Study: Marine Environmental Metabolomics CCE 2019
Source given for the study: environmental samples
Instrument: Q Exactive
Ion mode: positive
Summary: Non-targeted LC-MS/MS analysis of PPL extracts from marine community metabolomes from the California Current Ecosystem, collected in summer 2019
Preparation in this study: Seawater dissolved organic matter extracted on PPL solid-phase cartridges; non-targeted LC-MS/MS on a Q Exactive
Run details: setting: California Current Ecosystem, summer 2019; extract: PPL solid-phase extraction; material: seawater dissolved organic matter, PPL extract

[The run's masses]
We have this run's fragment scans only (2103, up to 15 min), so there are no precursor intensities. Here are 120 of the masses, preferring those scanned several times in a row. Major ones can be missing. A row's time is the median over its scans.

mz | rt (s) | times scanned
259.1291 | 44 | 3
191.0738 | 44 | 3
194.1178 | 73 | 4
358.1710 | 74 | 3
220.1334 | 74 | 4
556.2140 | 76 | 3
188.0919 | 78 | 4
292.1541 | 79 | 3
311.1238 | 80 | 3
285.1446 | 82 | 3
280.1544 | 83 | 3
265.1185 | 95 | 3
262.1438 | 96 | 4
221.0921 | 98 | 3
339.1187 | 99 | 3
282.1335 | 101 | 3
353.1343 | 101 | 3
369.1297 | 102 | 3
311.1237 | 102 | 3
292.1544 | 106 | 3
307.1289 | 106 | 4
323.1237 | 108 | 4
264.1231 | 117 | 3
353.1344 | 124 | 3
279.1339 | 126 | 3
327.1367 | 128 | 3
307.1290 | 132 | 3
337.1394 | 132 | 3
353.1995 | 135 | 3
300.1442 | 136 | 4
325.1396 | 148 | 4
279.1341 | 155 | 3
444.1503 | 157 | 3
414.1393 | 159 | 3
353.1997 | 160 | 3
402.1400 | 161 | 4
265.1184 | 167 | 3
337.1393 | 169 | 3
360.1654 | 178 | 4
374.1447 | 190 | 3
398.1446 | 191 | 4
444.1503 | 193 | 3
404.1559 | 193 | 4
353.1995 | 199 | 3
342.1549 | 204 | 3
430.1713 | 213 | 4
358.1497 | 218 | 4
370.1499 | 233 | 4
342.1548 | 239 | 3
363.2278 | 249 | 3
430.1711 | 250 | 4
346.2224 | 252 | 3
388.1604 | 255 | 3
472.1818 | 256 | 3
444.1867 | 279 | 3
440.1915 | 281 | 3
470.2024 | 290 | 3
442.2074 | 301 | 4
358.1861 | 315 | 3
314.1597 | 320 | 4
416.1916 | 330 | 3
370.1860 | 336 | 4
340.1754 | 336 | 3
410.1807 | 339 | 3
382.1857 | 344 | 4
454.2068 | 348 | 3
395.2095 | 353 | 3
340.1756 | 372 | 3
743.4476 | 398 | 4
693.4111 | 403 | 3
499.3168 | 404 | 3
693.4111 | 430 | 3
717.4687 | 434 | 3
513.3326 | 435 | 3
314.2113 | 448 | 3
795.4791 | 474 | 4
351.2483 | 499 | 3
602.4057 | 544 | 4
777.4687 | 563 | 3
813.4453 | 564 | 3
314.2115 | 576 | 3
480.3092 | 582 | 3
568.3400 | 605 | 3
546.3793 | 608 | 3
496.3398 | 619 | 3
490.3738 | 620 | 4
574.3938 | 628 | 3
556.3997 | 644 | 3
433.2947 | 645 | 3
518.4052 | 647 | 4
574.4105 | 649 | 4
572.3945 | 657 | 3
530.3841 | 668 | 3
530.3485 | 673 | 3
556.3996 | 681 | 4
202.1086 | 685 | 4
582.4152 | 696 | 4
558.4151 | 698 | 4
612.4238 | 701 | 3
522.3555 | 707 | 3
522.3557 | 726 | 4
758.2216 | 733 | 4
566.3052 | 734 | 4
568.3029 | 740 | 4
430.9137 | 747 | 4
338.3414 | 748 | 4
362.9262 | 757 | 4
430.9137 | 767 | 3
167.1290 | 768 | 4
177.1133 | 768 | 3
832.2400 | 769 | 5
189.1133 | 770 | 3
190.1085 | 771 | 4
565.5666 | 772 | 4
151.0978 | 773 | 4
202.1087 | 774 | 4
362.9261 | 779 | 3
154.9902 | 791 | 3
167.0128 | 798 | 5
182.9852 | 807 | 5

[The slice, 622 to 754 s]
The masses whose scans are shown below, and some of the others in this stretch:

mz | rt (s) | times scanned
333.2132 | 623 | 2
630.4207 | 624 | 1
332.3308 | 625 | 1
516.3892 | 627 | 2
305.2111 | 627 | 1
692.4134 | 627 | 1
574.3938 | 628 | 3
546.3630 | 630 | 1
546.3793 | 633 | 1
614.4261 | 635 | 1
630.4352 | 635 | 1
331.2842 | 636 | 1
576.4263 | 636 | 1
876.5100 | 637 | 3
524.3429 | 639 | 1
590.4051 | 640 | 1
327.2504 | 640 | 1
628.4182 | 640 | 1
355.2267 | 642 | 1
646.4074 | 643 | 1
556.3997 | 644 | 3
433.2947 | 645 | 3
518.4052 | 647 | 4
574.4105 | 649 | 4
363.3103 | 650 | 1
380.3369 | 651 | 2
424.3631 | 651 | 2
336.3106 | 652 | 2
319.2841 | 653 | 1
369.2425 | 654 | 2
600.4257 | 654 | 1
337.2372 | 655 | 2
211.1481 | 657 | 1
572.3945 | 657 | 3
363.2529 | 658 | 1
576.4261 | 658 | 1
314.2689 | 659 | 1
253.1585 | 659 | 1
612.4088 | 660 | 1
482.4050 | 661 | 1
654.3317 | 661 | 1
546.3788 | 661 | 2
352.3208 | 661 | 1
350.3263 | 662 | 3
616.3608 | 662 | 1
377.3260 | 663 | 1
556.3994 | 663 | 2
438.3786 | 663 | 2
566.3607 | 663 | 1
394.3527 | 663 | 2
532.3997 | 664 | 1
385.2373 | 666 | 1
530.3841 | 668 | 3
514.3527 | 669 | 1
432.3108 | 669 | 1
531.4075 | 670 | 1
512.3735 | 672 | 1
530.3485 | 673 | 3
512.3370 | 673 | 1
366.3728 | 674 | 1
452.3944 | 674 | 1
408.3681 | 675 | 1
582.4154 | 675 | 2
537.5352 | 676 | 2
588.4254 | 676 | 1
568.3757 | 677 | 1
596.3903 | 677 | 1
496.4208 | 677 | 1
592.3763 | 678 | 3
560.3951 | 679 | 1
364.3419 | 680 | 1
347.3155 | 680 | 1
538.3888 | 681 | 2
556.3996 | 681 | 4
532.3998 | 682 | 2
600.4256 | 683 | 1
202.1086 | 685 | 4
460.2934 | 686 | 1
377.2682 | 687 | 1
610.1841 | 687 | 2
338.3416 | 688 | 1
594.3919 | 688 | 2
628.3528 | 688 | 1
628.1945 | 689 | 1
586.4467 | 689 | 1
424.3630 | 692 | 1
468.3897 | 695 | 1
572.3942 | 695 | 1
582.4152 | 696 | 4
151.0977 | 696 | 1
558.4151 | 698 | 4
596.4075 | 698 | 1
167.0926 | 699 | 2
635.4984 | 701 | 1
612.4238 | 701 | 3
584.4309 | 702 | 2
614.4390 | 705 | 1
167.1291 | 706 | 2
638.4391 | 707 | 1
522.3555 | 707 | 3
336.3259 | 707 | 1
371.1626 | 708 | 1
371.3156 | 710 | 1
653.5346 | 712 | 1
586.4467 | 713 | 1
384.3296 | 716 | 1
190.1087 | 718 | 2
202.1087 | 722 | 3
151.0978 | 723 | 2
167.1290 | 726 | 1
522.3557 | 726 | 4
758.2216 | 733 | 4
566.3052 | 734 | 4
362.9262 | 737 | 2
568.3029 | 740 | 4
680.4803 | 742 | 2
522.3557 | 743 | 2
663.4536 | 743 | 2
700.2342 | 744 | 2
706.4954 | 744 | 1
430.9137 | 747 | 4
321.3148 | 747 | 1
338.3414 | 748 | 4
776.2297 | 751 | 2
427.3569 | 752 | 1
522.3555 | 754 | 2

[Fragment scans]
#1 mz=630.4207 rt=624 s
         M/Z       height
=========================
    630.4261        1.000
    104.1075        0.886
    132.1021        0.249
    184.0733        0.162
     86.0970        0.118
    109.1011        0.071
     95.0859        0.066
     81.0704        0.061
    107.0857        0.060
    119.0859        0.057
Small ions: 132.1021 C6H14NO2+, 119.0859 C9H11+, 109.1011 C8H13+, 107.0857 C8H11+, 104.1075 C5H14NO+, 95.0859 C7H11+, 86.0970 C5H12N+, 81.0704 C6H9+. Possible markers: 104.1075 (choline). No confident formula. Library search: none.

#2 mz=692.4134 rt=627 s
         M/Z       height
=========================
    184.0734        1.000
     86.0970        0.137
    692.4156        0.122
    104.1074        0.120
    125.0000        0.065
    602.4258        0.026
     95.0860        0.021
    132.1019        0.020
Ion C34H63NO11P+, likely [M+H]+ of C34H62NO11P; structure open. (p = 0.88). Class: Glycerophospholipids.
Annotated peaks: 692.4156 C34H63NO11P+ precursor; 184.0734 C5H15NO4P+; 125.0000 C2H6O4P+; 104.1074 C5H14NO+; 86.0970 C5H12N+

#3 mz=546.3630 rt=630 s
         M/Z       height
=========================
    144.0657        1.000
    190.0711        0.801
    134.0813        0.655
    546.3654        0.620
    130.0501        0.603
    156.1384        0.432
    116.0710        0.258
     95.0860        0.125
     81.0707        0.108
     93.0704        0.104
Ion formula probably C28H52NO9+. (p = 0.51).
Annotated peaks: 546.3654 C28H52NO9+ precursor; 190.0711 C7H12NO5+; 156.1384 C9H18NO+; 144.0657 C6H10NO3+; 134.0813 C5H12NO3+; 130.0501 C5H8NO3+; 116.0710 C5H10NO2+; 95.0860 C7H11+; 93.0704 C7H9+; 81.0707 C6H9+

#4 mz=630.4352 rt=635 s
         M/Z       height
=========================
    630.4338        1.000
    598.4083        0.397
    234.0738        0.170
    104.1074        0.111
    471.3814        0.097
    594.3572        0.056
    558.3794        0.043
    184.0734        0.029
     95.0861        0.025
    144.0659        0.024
Ion formula probably C35H61NNaO7+. This scan alone may not settle the call. (p = 0.78).
Annotated peaks: 630.4338 C35H61NNaO7+ precursor; 598.4083 C34H57NNaO6+; 471.3814 C29H52NaO3+; 234.0738 C10H13NNaO4+; 144.0659 C6H10NO3+; 104.1074 C5H14NO+; 95.0861 C7H11+

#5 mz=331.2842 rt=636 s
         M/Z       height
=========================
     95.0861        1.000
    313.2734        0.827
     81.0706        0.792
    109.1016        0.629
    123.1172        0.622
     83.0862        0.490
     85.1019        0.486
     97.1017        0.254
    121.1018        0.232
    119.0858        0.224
Likely the lipid MG 16:0 (C19H38O4, [M+H]+). (p = 0.70).
Annotated peaks: 123.1172 C9H15+; 121.1018 C9H13+; 119.0858 C9H11+; 109.1016 C8H13+; 97.1017 C7H13+; 95.0861 C7H11+; 85.1019 C6H13+; 83.0862 C6H11+; 81.0706 C6H9+

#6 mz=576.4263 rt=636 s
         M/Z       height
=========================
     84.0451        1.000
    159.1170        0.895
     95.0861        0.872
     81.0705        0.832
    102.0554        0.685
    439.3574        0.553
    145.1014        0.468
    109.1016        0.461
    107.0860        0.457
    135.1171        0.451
Composition C34H58NO6+; not identified further. (p = 0.99).
Annotated peaks: 439.3574 C30H47O2+; 159.1170 C12H15+; 135.1171 C10H15+; 109.1016 C8H13+; 107.0860 C8H11+; 102.0554 C4H8NO2+; 95.0861 C7H11+; 84.0451 C4H6NO+; 81.0705 C6H9+

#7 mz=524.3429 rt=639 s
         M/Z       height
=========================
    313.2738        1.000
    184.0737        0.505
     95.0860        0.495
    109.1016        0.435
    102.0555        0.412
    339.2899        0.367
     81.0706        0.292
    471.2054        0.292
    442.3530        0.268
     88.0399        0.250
Small ions: 109.1016 C8H13+, 102.0555 C4H8NO2+, 95.0860 C7H11+, 88.0399 C3H6NO2+, 81.0706 C6H9+. No confident formula. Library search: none.

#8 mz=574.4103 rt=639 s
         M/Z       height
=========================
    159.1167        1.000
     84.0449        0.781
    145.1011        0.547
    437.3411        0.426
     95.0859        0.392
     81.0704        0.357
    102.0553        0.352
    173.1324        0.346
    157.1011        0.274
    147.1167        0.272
Composition C34H56NO6+; not identified further. (p = 0.99).
Annotated peaks: 173.1324 C13H17+; 159.1167 C12H15+; 157.1011 C12H13+; 147.1167 C11H15+; 102.0553 C4H8NO2+; 95.0859 C7H11+; 84.0449 C4H6NO+; 81.0704 C6H9+

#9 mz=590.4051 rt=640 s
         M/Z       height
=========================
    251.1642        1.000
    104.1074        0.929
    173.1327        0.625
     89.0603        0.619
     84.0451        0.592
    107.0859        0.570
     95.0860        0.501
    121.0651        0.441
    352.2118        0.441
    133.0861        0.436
Composition C34H56NO7+; not identified further. (p = 0.92).
Annotated peaks: 251.1642 C15H23O3+; 173.1327 C13H17+; 121.0651 C8H9O+; 107.0859 C8H11+; 104.1074 C5H14NO+; 95.0860 C7H11+; 84.0451 C4H6NO+

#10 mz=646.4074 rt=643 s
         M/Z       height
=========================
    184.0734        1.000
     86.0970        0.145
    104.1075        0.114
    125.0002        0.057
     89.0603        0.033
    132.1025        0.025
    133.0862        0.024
Ion formula probably C33H61NO9P+.
Annotated peaks: 184.0734 C5H15NO4P+; 125.0002 C2H6O4P+; 104.1075 C5H14NO+; 86.0970 C5H12N+

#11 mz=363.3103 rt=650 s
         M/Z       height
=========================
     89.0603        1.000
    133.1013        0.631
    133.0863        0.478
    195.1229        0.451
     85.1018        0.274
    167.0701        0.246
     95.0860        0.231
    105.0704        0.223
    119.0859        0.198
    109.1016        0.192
[M+H]+ of C20H42O5; probably 3,6,9,12-Tetraoxatetracosan-1-ol, CCCCCCCCCCCCOCCOCCOCCOCCO or a near isomer. (p = 0.76). Class: Organooxygen compounds.
Annotated peaks: 195.1229 C8H19O5+; 119.0859 C9H11+; 109.1016 C8H13+; 105.0704 C8H9+; 95.0860 C7H11+; 85.1018 C6H13+
Ranked candidates for C20H42O5 [M+H]+: 3,6,9,12-Tetraoxatetracosan-1-ol, CCCCCCCCCCCCOCCOCCOCCOCCO, p=0.22; other, p=0.78

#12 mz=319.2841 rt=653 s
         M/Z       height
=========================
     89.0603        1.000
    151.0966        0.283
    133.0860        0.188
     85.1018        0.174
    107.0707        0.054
Triethylene Glycol Monododecyl Ether, C18H38O4, [M+H]+, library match (level 2). SMILES C(CCCCCCCCCCC)OCCOCCOCCO Chain isomers are possible.
Annotated peaks: 151.0966 C6H15O4+; 107.0707 C4H11O3+; 85.1018 C6H13+

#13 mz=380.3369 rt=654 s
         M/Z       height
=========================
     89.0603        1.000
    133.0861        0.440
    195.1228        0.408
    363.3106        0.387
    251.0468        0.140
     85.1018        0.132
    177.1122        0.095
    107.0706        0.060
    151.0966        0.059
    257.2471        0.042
Appears at about the same time as scan 11, and the two masses fit one molecule, C20H42O5, as [M+H]+ there and [M+NH4]+ here. [M+NH4]+ of C20H42O5; probably 3,6,9,12-Tetraoxatetracosan-1-ol, CCCCCCCCCCCCOCCOCCOCCOCCO or a near isomer. (p = 0.83). Class: Organooxygen compounds.
Annotated peaks: 363.3106 C20H43O5+; 195.1228 C8H19O5+; 151.0966 C6H15O4+; 107.0706 C4H11O3+; 85.1018 C6H13+

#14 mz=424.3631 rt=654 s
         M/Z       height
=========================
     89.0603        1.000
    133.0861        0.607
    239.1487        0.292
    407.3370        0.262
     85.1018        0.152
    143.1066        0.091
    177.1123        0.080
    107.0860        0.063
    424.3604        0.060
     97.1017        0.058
[M+NH4]+ of C22H46O6; probably Laureth-5, CCCCCCCCCCCCOCCOCCOCCOCCOCCO or a near isomer. (p = 0.79). Class: Organooxygen compounds.
Annotated peaks: 424.3604 C22H50NO6+ precursor; 407.3370 C22H47O6+; 143.1066 C8H15O2+; 107.0860 C8H11+; 97.1017 C7H13+; 85.1018 C6H13+

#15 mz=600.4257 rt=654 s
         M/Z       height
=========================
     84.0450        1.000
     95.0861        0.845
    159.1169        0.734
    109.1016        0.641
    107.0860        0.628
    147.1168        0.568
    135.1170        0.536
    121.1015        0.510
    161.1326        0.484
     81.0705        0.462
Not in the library, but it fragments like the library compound (C=C(C)C1CCC2(C(=O)OCC(N)(CO)CO)CCC3(C)C(CCC4C5(C)CCC(OC(C)=O)C(C)(C)C5CCC43C)C12) offset by -2.0157 = -H2. So [M+H]+ of C36H57NO6. Treat the relationship as a lead only.
Annotated peaks: 161.1326 C12H17+; 159.1169 C12H15+; 147.1168 C11H15+; 135.1170 C10H15+; 121.1015 C9H13+; 109.1016 C8H13+; 107.0860 C8H11+; 95.0861 C7H11+; 81.0705 C6H9+

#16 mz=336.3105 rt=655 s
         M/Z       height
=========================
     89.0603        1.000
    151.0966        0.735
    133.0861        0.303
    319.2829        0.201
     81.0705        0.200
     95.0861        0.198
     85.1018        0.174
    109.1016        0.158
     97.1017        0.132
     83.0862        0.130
Appears at about the same time as scan 12, and together they fit one molecule, C18H38O4, as [M+H]+ there and [M+NH4]+ here. [M+NH4]+ of C18H38O4; a weak lead is Triethylene Glycol Monododecyl Ether, CCCCCCCCCCCCOCCOCCOCCO or something close to it. (p = 0.68). Class: Organooxygen compounds.
Annotated peaks: 151.0966 C6H15O4+; 109.1016 C8H13+; 97.1017 C7H13+; 95.0861 C7H11+; 85.1018 C6H13+; 83.0862 C6H11+; 81.0705 C6H9+

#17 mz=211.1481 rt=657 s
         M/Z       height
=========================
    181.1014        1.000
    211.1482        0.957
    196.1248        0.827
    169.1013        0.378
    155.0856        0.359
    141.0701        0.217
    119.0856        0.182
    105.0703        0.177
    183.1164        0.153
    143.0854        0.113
Composition C16H19+; not identified further. (p = 0.99).
Annotated peaks: 211.1482 C16H19+ precursor; 196.1248 C15H16+•; 181.1014 C14H13+; 169.1013 C13H13+; 155.0856 C12H11+; 143.0854 C11H11+; 141.0701 C11H9+; 119.0856 C9H11+; 105.0703 C8H9+

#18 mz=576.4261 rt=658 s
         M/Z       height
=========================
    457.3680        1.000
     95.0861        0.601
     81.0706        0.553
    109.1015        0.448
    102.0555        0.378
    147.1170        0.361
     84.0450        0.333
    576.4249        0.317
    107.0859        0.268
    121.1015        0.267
Composition C34H58NO6+; not identified further. (p = 0.99).
Annotated peaks: 576.4249 C34H58NO6+ precursor; 457.3680 C30H49O3+; 147.1170 C11H15+; 121.1015 C9H13+; 109.1015 C8H13+; 107.0859 C8H11+; 102.0555 C4H8NO2+; 95.0861 C7H11+; 84.0450 C4H6NO+; 81.0706 C6H9+

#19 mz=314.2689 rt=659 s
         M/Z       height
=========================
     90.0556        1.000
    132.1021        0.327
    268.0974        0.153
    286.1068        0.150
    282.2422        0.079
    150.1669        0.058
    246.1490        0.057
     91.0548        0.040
Ion C18H36NO3+, likely [M+H]+ of C18H35NO3; structure open. (p = 0.96). Class: Carboxylic acids and derivatives.
Annotated peaks: 132.1021 C6H14NO2+; 91.0548 C7H7+; 90.0556 C3H8NO2+
Ranked candidates for C18H35NO3 [M+H]+: 2-(pentadecanoylamino)propanoic acid, CCCCCCCCCCCCCCC(=O)NC(C)C(=O)O, p=0.13; other, p=0.87

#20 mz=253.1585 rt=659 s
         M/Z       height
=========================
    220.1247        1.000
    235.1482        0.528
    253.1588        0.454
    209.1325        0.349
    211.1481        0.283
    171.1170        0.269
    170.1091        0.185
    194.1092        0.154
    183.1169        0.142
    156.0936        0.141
Composition C18H21O+; not identified further. (p = 0.99).
Annotated peaks: 253.1588 C18H21O+ precursor; 235.1482 C18H19+; 220.1247 C17H16+•; 211.1481 C16H19+; 209.1325 C16H17+; 194.1092 C15H14+•; 183.1169 C14H15+; 171.1170 C13H15+; 170.1091 C13H14+•; 156.0936 C12H12+•

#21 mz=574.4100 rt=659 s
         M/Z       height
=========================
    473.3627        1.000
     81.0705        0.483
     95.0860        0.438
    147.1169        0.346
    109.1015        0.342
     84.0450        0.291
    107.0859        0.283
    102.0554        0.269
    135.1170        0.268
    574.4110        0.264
Composition C34H56NO6+; not identified further. (p = 0.99).
Annotated peaks: 574.4110 C34H56NO6+ precursor; 473.3627 C30H49O4+; 147.1169 C11H15+; 135.1170 C10H15+; 109.1015 C8H13+; 107.0859 C8H11+; 102.0554 C4H8NO2+; 95.0860 C7H11+; 84.0450 C4H6NO+; 81.0705 C6H9+

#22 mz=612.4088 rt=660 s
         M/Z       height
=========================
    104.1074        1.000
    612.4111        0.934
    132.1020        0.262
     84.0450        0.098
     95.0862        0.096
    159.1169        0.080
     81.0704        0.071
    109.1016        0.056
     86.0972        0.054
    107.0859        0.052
Small ions: 159.1169 C12H15+, 132.1020 C6H14NO2+, 109.1016 C8H13+, 107.0859 C8H11+, 104.1074 C5H14NO+, 95.0862 C7H11+, 86.0972 C5H12N+, 84.0450 C4H6NO+, 81.0704 C6H9+. Possible markers: 104.1074 (choline). Ranked ion formulas (unconfirmed): C33H58NO9+, score 0.20. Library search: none.

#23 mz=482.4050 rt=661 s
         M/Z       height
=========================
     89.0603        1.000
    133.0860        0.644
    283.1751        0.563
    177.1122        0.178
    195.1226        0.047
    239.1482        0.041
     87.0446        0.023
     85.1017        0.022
Ion C25H56NO7+, likely [M+NH4]+ of C25H52O7; structure open. (p = 0.89). Class: Organooxygen compounds.
Annotated peaks: 195.1226 C8H19O5+
Ranked candidates for C25H52O7 [M+NH4]+: CCCCCCCCCCCCCOCCOCCOCCOCCOCCOCCO, p=0.27; CCCCCCCCCCCC(C)OCCOCCOCCOCCOCCOCCO (in silico), p=0.08; other, p=0.65

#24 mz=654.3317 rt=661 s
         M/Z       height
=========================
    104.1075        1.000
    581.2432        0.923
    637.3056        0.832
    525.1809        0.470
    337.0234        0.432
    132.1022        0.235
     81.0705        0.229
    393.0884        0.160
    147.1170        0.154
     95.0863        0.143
Ion formula probably C33H54NO8P2+. This scan alone may not settle the call. (p = 0.76).
Annotated peaks: 637.3056 C33H51O8P2+; 581.2432 C29H43O8P2+; 525.1809 C25H35O8P2+; 393.0884 C15H23O8P2+; 147.1170 C11H15+; 95.0863 C7H11+; 81.0705 C6H9+

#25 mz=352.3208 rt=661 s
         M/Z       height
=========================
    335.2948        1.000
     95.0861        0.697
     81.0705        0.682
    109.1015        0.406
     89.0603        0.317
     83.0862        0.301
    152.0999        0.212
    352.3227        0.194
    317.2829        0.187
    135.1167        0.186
Tentatively the lipid FA 22:3 (C22H38O2, [M+NH4]+). (p = 0.54).
Annotated peaks: 352.3227 C22H42NO2+ precursor; 335.2948 C22H39O2+; 135.1167 C10H15+; 109.1015 C8H13+; 95.0861 C7H11+; 83.0862 C6H11+; 81.0705 C6H9+

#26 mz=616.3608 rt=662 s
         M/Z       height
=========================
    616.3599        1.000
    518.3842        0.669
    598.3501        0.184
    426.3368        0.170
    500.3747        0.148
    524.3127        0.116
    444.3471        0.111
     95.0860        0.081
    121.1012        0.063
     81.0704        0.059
Small ions: 121.1012 C9H13+, 95.0860 C7H11+, 81.0704 C6H9+. No confident formula. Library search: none. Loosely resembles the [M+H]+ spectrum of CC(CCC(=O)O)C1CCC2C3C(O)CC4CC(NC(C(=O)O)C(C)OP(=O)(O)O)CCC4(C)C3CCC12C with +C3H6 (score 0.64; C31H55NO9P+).

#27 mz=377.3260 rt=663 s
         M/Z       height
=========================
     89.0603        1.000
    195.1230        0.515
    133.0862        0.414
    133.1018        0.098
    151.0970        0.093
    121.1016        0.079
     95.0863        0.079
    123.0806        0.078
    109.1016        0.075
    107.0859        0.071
[M+H]+ of C21H44O5; a weak lead is 2-[2-[2-(2-tridecoxyethoxy)ethoxy]ethoxy]ethanol, CCCCCCCCCCCCCOCCOCCOCCOCCO or something close to it. (p = 0.59). Class: Organooxygen compounds.
Annotated peaks: 195.1230 C8H19O5+; 151.0970 C6H15O4+; 123.0806 C8H11O+; 121.1016 C9H13+; 109.1016 C8H13+; 107.0859 C8H11+; 95.0863 C7H11+

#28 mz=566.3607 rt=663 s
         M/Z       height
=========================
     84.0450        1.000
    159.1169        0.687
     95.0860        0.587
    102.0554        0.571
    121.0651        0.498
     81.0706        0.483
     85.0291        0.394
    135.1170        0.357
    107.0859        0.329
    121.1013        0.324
Ranked ion formulas (unconfirmed): C31H53NO6P+, score 0.77. Top candidate: [M+H]+ of C31H52NO6P. Assuming C31H53NO6P+: fragment formulas: 159.1169 C12H15+, 135.1170 C10H15+, 121.1013 C9H13+, 121.0651 C8H9O+, 107.0859 C8H11+, 102.0554 C4H8NO2+, 95.0860 C7H11+, 85.0291 C4H5O2+, 84.0450 C4H6NO+, 81.0706 C6H9+. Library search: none.

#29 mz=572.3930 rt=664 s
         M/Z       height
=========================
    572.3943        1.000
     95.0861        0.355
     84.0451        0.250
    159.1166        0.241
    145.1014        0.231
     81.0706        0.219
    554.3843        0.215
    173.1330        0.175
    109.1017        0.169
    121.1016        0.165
Composition C34H54NO6+; not identified further. (p = 0.97).
Annotated peaks: 572.3943 C34H54NO6+ precursor; 554.3843 C34H52NO5+; 173.1330 C13H17+; 159.1166 C12H15+; 121.1016 C9H13+; 109.1017 C8H13+; 95.0861 C7H11+; 84.0451 C4H6NO+; 81.0706 C6H9+

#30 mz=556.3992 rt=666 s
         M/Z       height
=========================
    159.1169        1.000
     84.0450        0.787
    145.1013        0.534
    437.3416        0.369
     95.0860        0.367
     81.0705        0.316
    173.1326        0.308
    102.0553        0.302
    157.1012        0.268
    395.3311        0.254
Ion C34H54NO5+, likely [M+H]+ of C34H53NO5; structure open. (p = 0.86).
Annotated peaks: 437.3416 C30H45O2+; 395.3311 C28H43O+; 173.1326 C13H17+; 159.1169 C12H15+; 157.1012 C12H13+; 102.0553 C4H8NO2+; 95.0860 C7H11+; 84.0450 C4H6NO+; 81.0705 C6H9+

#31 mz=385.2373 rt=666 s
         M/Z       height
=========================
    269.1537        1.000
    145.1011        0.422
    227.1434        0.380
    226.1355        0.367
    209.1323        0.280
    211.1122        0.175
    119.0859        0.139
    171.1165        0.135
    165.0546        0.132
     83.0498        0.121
Ion C24H33O4+, likely [M+H]+ of C24H32O4; structure open. (p = 0.78).
Annotated peaks: 269.1537 C18H21O2+; 227.1434 C16H19O+; 226.1355 C16H18O+•; 211.1122 C15H15O+; 209.1323 C16H17+; 171.1165 C13H15+; 165.0546 C9H9O3+; 119.0859 C9H11+; 83.0498 C5H7O+
Ranked candidates for C24H32O4 [M+H]+: Etynodiol diacetate, C#CC1(OC(C)=O)CCC2C3CCC4=CC(OC(C)=O)CCC4C3CCC21C, p=0.14; Megestrol acetate, CC(=O)OC1(C(C)=O)CCC2C3C=C(C)C4=CC(=O)CCC4(C)C3CCC21C, p=0.09; other, p=0.77

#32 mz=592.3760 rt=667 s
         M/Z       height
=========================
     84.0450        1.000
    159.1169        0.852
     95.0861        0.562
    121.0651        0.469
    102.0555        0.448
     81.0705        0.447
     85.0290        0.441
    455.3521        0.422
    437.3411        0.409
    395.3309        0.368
Ranked ion formulas (unconfirmed): C33H55NO6P+, score 0.62. Assuming C33H55NO6P+: fragment formulas: 437.3411 C23H50O5P+, 159.1169 C12H15+, 121.0651 C8H9O+, 102.0555 C4H8NO2+, 95.0861 C7H11+, 85.0290 C4H5O2+, 84.0450 C4H6NO+, 81.0705 C6H9+. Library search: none.

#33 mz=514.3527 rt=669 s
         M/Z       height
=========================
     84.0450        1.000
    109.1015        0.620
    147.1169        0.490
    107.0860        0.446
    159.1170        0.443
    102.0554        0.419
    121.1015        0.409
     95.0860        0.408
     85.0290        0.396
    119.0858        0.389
Ion formula probably C31H48NO5+. (p = 0.88).
Annotated peaks: 159.1170 C12H15+; 147.1169 C11H15+; 121.1015 C9H13+; 119.0858 C9H11+; 109.1015 C8H13+; 107.0860 C8H11+; 102.0554 C4H8NO2+; 95.0860 C7H11+; 85.0290 C4H5O2+; 84.0450 C4H6NO+

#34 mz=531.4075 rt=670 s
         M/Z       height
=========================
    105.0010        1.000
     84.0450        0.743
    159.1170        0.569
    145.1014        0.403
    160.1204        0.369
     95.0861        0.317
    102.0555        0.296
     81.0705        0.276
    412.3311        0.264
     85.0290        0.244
Ion C30H59O5S+, likely [M+H]+ of C30H58O5S; structure open. This scan alone may not settle the call. (p = 0.73).
Annotated peaks: 159.1170 C12H15+; 105.0010 C3H5O2S+; 95.0861 C7H11+; 85.0290 C4H5O2+; 81.0705 C6H9+
Ranked candidates for C30H58O5S [M+H]+: Didodecyl 3,3'-sulphinylbispropionate, CCCCCCCCCCCCOC(=O)CC[S+]([O-])CCC(=O)OCCCCCCCCCCCC, p=0.26; CCCCCCCCCCCCOC(=O)CCSCCC(=O)OCCCCCCC(O)CCCCC, p=0.03; other, p=0.71

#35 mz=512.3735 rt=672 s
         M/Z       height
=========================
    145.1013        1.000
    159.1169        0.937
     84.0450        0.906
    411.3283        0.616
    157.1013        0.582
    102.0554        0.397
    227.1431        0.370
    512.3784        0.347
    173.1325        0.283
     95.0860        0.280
Composition C32H50NO4+; not identified further. (p = 0.98).
Annotated peaks: 512.3784 C32H50NO4+ precursor; 411.3283 C28H43O2+; 227.1431 C16H19O+; 173.1325 C13H17+; 159.1169 C12H15+; 157.1013 C12H13+; 102.0554 C4H8NO2+; 95.0860 C7H11+; 84.0450 C4H6NO+

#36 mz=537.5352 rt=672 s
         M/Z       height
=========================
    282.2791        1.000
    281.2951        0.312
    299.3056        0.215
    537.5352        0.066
Composition C34H69N2O2+; not identified further.

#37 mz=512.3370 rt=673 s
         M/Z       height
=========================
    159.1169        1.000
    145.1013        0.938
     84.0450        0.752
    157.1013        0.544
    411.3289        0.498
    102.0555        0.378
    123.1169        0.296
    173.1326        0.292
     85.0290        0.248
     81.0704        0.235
Composition C31H46NO5+; not identified further. (p = 0.96).
Annotated peaks: 173.1326 C13H17+; 159.1169 C12H15+; 157.1013 C12H13+; 123.1169 C9H15+; 102.0555 C4H8NO2+; 85.0290 C4H5O2+; 84.0450 C4H6NO+; 81.0704 C6H9+

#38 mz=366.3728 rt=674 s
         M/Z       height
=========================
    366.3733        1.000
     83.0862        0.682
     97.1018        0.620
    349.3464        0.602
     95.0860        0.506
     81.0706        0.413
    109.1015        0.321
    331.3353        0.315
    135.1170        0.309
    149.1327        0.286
Ion C24H48NO+, likely [M+H]+ of C24H47NO; structure open. (p = 0.92). Class: Fatty Acyls.
Annotated peaks: 366.3733 C24H48NO+ precursor; 149.1327 C11H17+; 135.1170 C10H15+; 109.1015 C8H13+; 97.1018 C7H13+; 95.0860 C7H11+; 83.0862 C6H11+; 81.0706 C6H9+

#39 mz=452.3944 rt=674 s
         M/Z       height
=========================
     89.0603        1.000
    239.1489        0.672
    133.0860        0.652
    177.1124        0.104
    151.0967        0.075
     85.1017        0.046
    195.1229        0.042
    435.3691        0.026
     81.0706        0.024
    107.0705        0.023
[M+NH4]+ of C24H50O6; probably CCCCCCCCCCCCCCOCCOCCOCCOCCOCCO or a near isomer. (p = 0.75). Class: Organooxygen compounds.
Annotated peaks: 239.1489 C10H23O6+; 195.1229 C8H19O5+; 151.0967 C6H15O4+; 85.1017 C6H13+

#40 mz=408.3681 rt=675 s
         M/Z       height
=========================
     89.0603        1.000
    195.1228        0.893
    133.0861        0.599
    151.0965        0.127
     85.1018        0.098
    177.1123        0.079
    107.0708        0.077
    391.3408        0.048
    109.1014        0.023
[M+NH4]+ of C22H46O5; a weak lead is 2-[2-[2-(2-tetradecoxyethoxy)ethoxy]ethoxy]ethanol, CCCCCCCCCCCCCCOCCOCCOCCOCCO or something close to it. (p = 0.64). Class: Organooxygen compounds.
Annotated peaks: 195.1228 C8H19O5+; 151.0965 C6H15O4+; 107.0708 C4H11O3+; 85.1018 C6H13+

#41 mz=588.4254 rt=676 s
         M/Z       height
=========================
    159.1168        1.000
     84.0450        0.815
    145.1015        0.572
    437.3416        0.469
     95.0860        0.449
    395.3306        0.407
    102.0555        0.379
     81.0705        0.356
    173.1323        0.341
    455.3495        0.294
Composition C35H58NO6+; not identified further. (p = 0.94).
Annotated peaks: 437.3416 C30H45O2+; 173.1323 C13H17+; 159.1168 C12H15+; 102.0555 C4H8NO2+; 95.0860 C7H11+; 84.0450 C4H6NO+; 81.0705 C6H9+

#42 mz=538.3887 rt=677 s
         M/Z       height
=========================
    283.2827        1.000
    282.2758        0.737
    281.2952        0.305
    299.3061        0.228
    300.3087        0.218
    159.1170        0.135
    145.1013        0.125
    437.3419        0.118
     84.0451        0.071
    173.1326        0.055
Ion formula probably C34H52NO4+. This scan alone may not settle the call. Much of the strong signal is not assigned to this ion.

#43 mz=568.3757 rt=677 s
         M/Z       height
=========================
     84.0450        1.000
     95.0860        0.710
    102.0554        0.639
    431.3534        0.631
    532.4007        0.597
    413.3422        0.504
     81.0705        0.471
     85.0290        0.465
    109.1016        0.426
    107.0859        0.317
Ranked ion formulas (unconfirmed): C31H55NO6P+, score 0.76. Top candidate: [M+H]+ of C31H54NO6P. Assuming C31H55NO6P+: fragment formulas: 431.3534 C28H47O3+, 413.3422 C28H45O2+, 109.1016 C8H13+, 107.0859 C8H11+, 102.0554 C4H8NO2+, 95.0860 C7H11+, 85.0290 C4H5O2+, 84.0450 C4H6NO+, 81.0705 C6H9+. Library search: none.

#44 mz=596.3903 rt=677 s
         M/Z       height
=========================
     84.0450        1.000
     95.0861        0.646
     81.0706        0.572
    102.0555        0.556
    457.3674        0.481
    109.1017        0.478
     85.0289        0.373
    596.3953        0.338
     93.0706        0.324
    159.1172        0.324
Ranked ion formulas (unconfirmed): C31H54N3O8+, score 0.57. Top candidate: [M+H]+ of C31H53N3O8. Assuming C31H54N3O8+: fragments: 159.1172 C12H15+, 109.1017 C8H13+, 102.0555 C4H8NO2+, 95.0861 C7H11+, 93.0706 C7H9+, 85.0289 C4H5O2+, 84.0450 C4H6NO+, 81.0706 C6H9+. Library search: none.

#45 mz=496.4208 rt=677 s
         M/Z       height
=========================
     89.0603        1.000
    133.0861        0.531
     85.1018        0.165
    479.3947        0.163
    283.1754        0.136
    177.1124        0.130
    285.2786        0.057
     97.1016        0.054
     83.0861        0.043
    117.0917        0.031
[M+NH4]+ of C26H54O7; a weak lead is 3,6,9,12,15,18-Hexaoxadotriacontan-1-ol, CCCCCCCCCCCCCCOCCOCCOCCOCCOCCOCCO or something close to it. (p = 0.59). Class: Organooxygen compounds.
Annotated peaks: 479.3947 C26H55O7+; 283.1754 C12H27O7+; 97.1016 C7H13+; 85.1018 C6H13+; 83.0861 C6H11+

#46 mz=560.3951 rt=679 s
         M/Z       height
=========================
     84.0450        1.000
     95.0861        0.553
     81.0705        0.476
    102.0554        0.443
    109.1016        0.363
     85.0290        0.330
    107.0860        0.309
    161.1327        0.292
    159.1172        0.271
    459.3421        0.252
Composition C33H54NO6+; not identified further. (p = 0.98).
Annotated peaks: 161.1327 C12H17+; 159.1172 C12H15+; 109.1016 C8H13+; 107.0860 C8H11+; 102.0554 C4H8NO2+; 95.0861 C7H11+; 85.0290 C4H5O2+; 84.0450 C4H6NO+; 81.0705 C6H9+

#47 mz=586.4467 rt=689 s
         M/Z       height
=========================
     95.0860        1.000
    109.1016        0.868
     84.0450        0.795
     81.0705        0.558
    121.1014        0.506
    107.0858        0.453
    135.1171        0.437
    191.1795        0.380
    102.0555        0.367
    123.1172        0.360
Composition C36H60NO5+; not identified further. (p = 0.97).
Annotated peaks: 191.1795 C14H23+; 135.1171 C10H15+; 123.1172 C9H15+; 121.1014 C9H13+; 109.1016 C8H13+; 107.0858 C8H11+; 102.0555 C4H8NO2+; 95.0860 C7H11+; 84.0450 C4H6NO+; 81.0705 C6H9+

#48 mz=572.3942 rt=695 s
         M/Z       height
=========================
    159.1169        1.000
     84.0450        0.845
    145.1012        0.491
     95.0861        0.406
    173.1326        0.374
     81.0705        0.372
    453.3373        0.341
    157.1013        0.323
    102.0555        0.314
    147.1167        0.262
Composition C34H54NO6+; not identified further. (p = 0.97).
Annotated peaks: 453.3373 C30H45O3+; 173.1326 C13H17+; 159.1169 C12H15+; 157.1013 C12H13+; 147.1167 C11H15+; 102.0555 C4H8NO2+; 95.0861 C7H11+; 84.0450 C4H6NO+; 81.0705 C6H9+

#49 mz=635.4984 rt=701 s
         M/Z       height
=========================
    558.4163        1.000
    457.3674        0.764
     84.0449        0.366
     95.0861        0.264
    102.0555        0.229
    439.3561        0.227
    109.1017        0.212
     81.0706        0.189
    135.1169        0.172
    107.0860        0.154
Small ions: 135.1169 C10H15+, 109.1017 C8H13+, 107.0860 C8H11+, 102.0555 C4H8NO2+, 95.0861 C7H11+, 84.0449 C4H6NO+, 81.0706 C6H9+. Possible markers: 84.0449 (glutamate or glutamine fragment). No confident formula. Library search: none.

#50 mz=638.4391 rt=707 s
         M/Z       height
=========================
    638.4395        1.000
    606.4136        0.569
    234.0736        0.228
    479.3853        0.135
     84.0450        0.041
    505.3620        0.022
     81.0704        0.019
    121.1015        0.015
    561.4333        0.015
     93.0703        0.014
Ion C33H58F2N7OS+; neutral C33H57F2N7OS, RDBE 8; structure open.
Annotated peaks: 638.4395 C33H58F2N7OS+ precursor; 606.4136 C32H54F2N7S+; 234.0736 C13H10F2NO+; 84.0450 C4H6NO+

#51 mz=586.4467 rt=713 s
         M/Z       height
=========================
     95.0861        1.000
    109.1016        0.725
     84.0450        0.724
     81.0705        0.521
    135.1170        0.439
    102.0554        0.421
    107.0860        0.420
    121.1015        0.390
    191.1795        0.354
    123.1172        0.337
Composition C36H60NO5+; not identified further. (p = 0.97).
Annotated peaks: 191.1795 C14H23+; 135.1170 C10H15+; 123.1172 C9H15+; 121.1015 C9H13+; 109.1016 C8H13+; 107.0860 C8H11+; 102.0554 C4H8NO2+; 95.0861 C7H11+; 84.0450 C4H6NO+; 81.0705 C6H9+

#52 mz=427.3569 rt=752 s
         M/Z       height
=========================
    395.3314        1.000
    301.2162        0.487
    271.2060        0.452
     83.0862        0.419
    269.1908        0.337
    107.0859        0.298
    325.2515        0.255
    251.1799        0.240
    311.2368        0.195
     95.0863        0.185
Composition C29H47O2+; not identified further. (p = 1.00). Class: Steroids and steroid derivatives.
Annotated peaks: 395.3314 C28H43O+; 271.2060 C19H27O+; 269.1908 C19H25O+; 107.0859 C8H11+; 95.0863 C7H11+; 83.0862 C6H11+

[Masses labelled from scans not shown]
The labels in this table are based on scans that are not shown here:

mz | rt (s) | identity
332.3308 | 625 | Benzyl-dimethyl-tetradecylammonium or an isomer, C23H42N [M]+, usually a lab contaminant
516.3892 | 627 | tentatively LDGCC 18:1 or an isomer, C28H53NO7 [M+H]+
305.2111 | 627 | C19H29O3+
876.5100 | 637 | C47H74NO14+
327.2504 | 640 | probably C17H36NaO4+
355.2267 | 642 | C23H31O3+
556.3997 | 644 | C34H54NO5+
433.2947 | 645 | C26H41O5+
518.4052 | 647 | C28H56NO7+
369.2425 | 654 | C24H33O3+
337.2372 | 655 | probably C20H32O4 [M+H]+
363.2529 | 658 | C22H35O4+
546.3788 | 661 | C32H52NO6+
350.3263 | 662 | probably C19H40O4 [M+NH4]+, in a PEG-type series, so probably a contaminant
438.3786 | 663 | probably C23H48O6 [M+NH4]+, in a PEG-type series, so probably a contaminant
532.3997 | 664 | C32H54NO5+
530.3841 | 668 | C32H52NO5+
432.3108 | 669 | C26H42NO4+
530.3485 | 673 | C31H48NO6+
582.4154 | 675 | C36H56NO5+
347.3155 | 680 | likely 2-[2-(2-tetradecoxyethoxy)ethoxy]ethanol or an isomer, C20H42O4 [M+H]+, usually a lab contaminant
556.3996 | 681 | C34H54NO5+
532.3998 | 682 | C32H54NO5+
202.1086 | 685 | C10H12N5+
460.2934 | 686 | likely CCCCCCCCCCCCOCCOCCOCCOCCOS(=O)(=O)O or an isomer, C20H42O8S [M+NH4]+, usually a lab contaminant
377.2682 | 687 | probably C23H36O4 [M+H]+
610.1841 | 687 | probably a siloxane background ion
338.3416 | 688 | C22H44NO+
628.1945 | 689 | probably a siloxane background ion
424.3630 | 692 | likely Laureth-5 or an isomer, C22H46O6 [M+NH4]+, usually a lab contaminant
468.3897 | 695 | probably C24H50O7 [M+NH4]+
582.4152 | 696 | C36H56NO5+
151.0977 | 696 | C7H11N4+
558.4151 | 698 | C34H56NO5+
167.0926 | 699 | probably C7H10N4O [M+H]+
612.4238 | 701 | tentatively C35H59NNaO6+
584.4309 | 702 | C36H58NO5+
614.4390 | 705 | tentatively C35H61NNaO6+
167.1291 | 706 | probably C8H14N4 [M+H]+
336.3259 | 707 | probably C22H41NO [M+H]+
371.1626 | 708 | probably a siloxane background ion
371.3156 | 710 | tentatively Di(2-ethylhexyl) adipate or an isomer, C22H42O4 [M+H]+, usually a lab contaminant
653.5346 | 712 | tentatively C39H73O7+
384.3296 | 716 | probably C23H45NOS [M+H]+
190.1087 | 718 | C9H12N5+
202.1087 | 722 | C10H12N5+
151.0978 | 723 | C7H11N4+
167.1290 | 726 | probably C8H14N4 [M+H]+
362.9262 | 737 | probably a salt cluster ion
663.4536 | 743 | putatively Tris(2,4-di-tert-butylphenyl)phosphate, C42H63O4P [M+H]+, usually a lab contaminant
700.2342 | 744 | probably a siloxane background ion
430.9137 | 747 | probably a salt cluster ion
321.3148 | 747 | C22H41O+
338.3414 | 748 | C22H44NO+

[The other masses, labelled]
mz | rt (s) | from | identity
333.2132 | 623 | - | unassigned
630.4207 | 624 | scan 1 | unassigned
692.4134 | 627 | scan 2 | probably C34H62NO11P [M+H]+
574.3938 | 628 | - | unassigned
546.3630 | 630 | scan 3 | tentatively C28H52NO9+
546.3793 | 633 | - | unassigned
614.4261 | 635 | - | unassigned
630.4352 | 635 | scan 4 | tentatively C35H61NNaO7+
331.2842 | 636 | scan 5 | likely MG 16:0, C19H38O4 [M+H]+
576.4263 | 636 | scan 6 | C34H58NO6+
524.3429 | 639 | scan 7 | unassigned
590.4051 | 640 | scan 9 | C34H56NO7+
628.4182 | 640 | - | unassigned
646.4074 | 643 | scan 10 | tentatively C33H61NO9P+
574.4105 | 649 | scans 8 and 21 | C34H56NO6+
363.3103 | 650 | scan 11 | likely 3,6,9,12-Tetraoxatetracosan-1-ol or an isomer, C20H42O5 [M+H]+, usually a lab contaminant
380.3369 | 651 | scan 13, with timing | probably [M+NH4]+ of the molecule that gives 363.3103 (likely 3,6,9,12-Tetraoxatetracosan-1-ol or an isomer), usually a lab contaminant
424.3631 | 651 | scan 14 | likely Laureth-5 or an isomer, C22H46O6 [M+NH4]+, usually a lab contaminant
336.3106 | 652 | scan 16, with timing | probably [M+NH4]+ of the molecule that gives 319.2841 (putatively Triethylene Glycol Monododecyl Ether or an isomer), usually a lab contaminant
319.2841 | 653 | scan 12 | putatively Triethylene Glycol Monododecyl Ether or an isomer, C18H38O4 [M+H]+, usually a lab contaminant
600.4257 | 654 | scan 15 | probably C36H57NO6 [M+H]+
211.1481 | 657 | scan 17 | C16H19+
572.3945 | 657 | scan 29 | C34H54NO6+
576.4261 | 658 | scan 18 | C34H58NO6+
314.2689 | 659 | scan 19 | probably C18H35NO3 [M+H]+
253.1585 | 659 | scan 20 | C18H21O+
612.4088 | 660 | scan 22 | unassigned
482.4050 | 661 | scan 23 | probably C25H52O7 [M+NH4]+, in a PEG-type series, so probably a contaminant
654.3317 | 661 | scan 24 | tentatively C33H54NO8P2+
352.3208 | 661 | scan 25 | tentatively FA 22:3, C22H38O2 [M+NH4]+
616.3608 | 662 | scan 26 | unassigned
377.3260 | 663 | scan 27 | tentatively 2-[2-[2-(2-tridecoxyethoxy)ethoxy]ethoxy]ethanol or an isomer, C21H44O5 [M+H]+, usually a lab contaminant
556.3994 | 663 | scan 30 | probably C34H53NO5 [M+H]+
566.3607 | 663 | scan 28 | unassigned
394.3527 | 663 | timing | probably [M+NH4]+ of the molecule that gives 377.3260 (C21H44O5), usually a lab contaminant
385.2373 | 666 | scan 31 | probably C24H32O4 [M+H]+
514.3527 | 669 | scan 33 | tentatively C31H48NO5+
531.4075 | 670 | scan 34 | probably C30H58O5S [M+H]+
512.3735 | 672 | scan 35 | C32H50NO4+
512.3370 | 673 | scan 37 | C31H46NO5+
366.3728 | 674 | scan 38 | probably C24H47NO [M+H]+
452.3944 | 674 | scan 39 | likely CCCCCCCCCCCCCCOCCOCCOCCOCCOCCO or an isomer, C24H50O6 [M+NH4]+, usually a lab contaminant
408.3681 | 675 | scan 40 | tentatively 2-[2-[2-(2-tetradecoxyethoxy)ethoxy]ethoxy]ethanol or an isomer, C22H46O5 [M+NH4]+, usually a lab contaminant
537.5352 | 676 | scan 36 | probably C34H69N2O2+
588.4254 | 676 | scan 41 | C35H58NO6+
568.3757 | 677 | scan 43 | unassigned
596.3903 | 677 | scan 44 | unassigned
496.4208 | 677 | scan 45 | tentatively 3,6,9,12,15,18-Hexaoxadotriacontan-1-ol or an isomer, C26H54O7 [M+NH4]+, usually a lab contaminant
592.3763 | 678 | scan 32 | unassigned
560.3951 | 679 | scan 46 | C33H54NO6+
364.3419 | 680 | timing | probably [M+NH4]+ of the molecule that gives 347.3155 (likely 2-[2-(2-tetradecoxyethoxy)ethoxy]ethanol or an isomer), usually a lab contaminant
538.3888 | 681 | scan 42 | tentatively C34H52NO4+ (the spectrum may be mixed)
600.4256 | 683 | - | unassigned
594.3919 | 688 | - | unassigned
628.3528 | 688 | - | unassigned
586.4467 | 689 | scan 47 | C36H60NO5+
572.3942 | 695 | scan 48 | C34H54NO6+
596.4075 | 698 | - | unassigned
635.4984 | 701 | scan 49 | unassigned
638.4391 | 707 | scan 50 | C33H58F2N7OS+
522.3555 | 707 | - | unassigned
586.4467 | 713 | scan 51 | C36H60NO5+
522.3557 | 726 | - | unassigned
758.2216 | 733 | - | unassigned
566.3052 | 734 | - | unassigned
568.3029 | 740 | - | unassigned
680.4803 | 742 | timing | probably [M+NH4]+ of the molecule that gives 663.4536 (putatively Tris(2,4-di-tert-butylphenyl)phosphate), usually a lab contaminant
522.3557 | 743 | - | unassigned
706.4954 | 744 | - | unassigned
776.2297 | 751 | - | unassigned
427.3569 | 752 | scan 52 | C29H47O2+
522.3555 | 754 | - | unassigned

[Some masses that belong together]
- At 650 s, 2 masses probably come from one molecule, likely 3,6,9,12-Tetraoxatetracosan-1-ol or an isomer (C20H42O5), usually a lab contaminant: 363.3103 [M+H]+ and 380.3369 [M+NH4]+.
- At 653 s, 2 masses probably come from one molecule, putatively Triethylene Glycol Monododecyl Ether or an isomer (C18H38O4), usually a lab contaminant: 319.2841 [M+H]+ and 336.3106 [M+NH4]+.
- At 663 s, 2 masses probably come from one molecule, tentatively 2-[2-[2-(2-tridecoxyethoxy)ethoxy]ethoxy]ethanol or an isomer (C21H44O5), usually a lab contaminant: 377.3260 [M+H]+ and 394.3527 [M+NH4]+.
- At 680 s, 2 masses probably come from one molecule, likely 2-[2-(2-tetradecoxyethoxy)ethoxy]ethanol or an isomer (C20H42O4), usually a lab contaminant: 347.3155 [M+H]+ and 364.3419 [M+NH4]+.
- At 743 s, 2 masses probably come from one molecule, putatively Tris(2,4-di-tert-butylphenyl)phosphate (C42H63O4P), usually a lab contaminant: 663.4536 [M+H]+ and 680.4803 [M+NH4]+.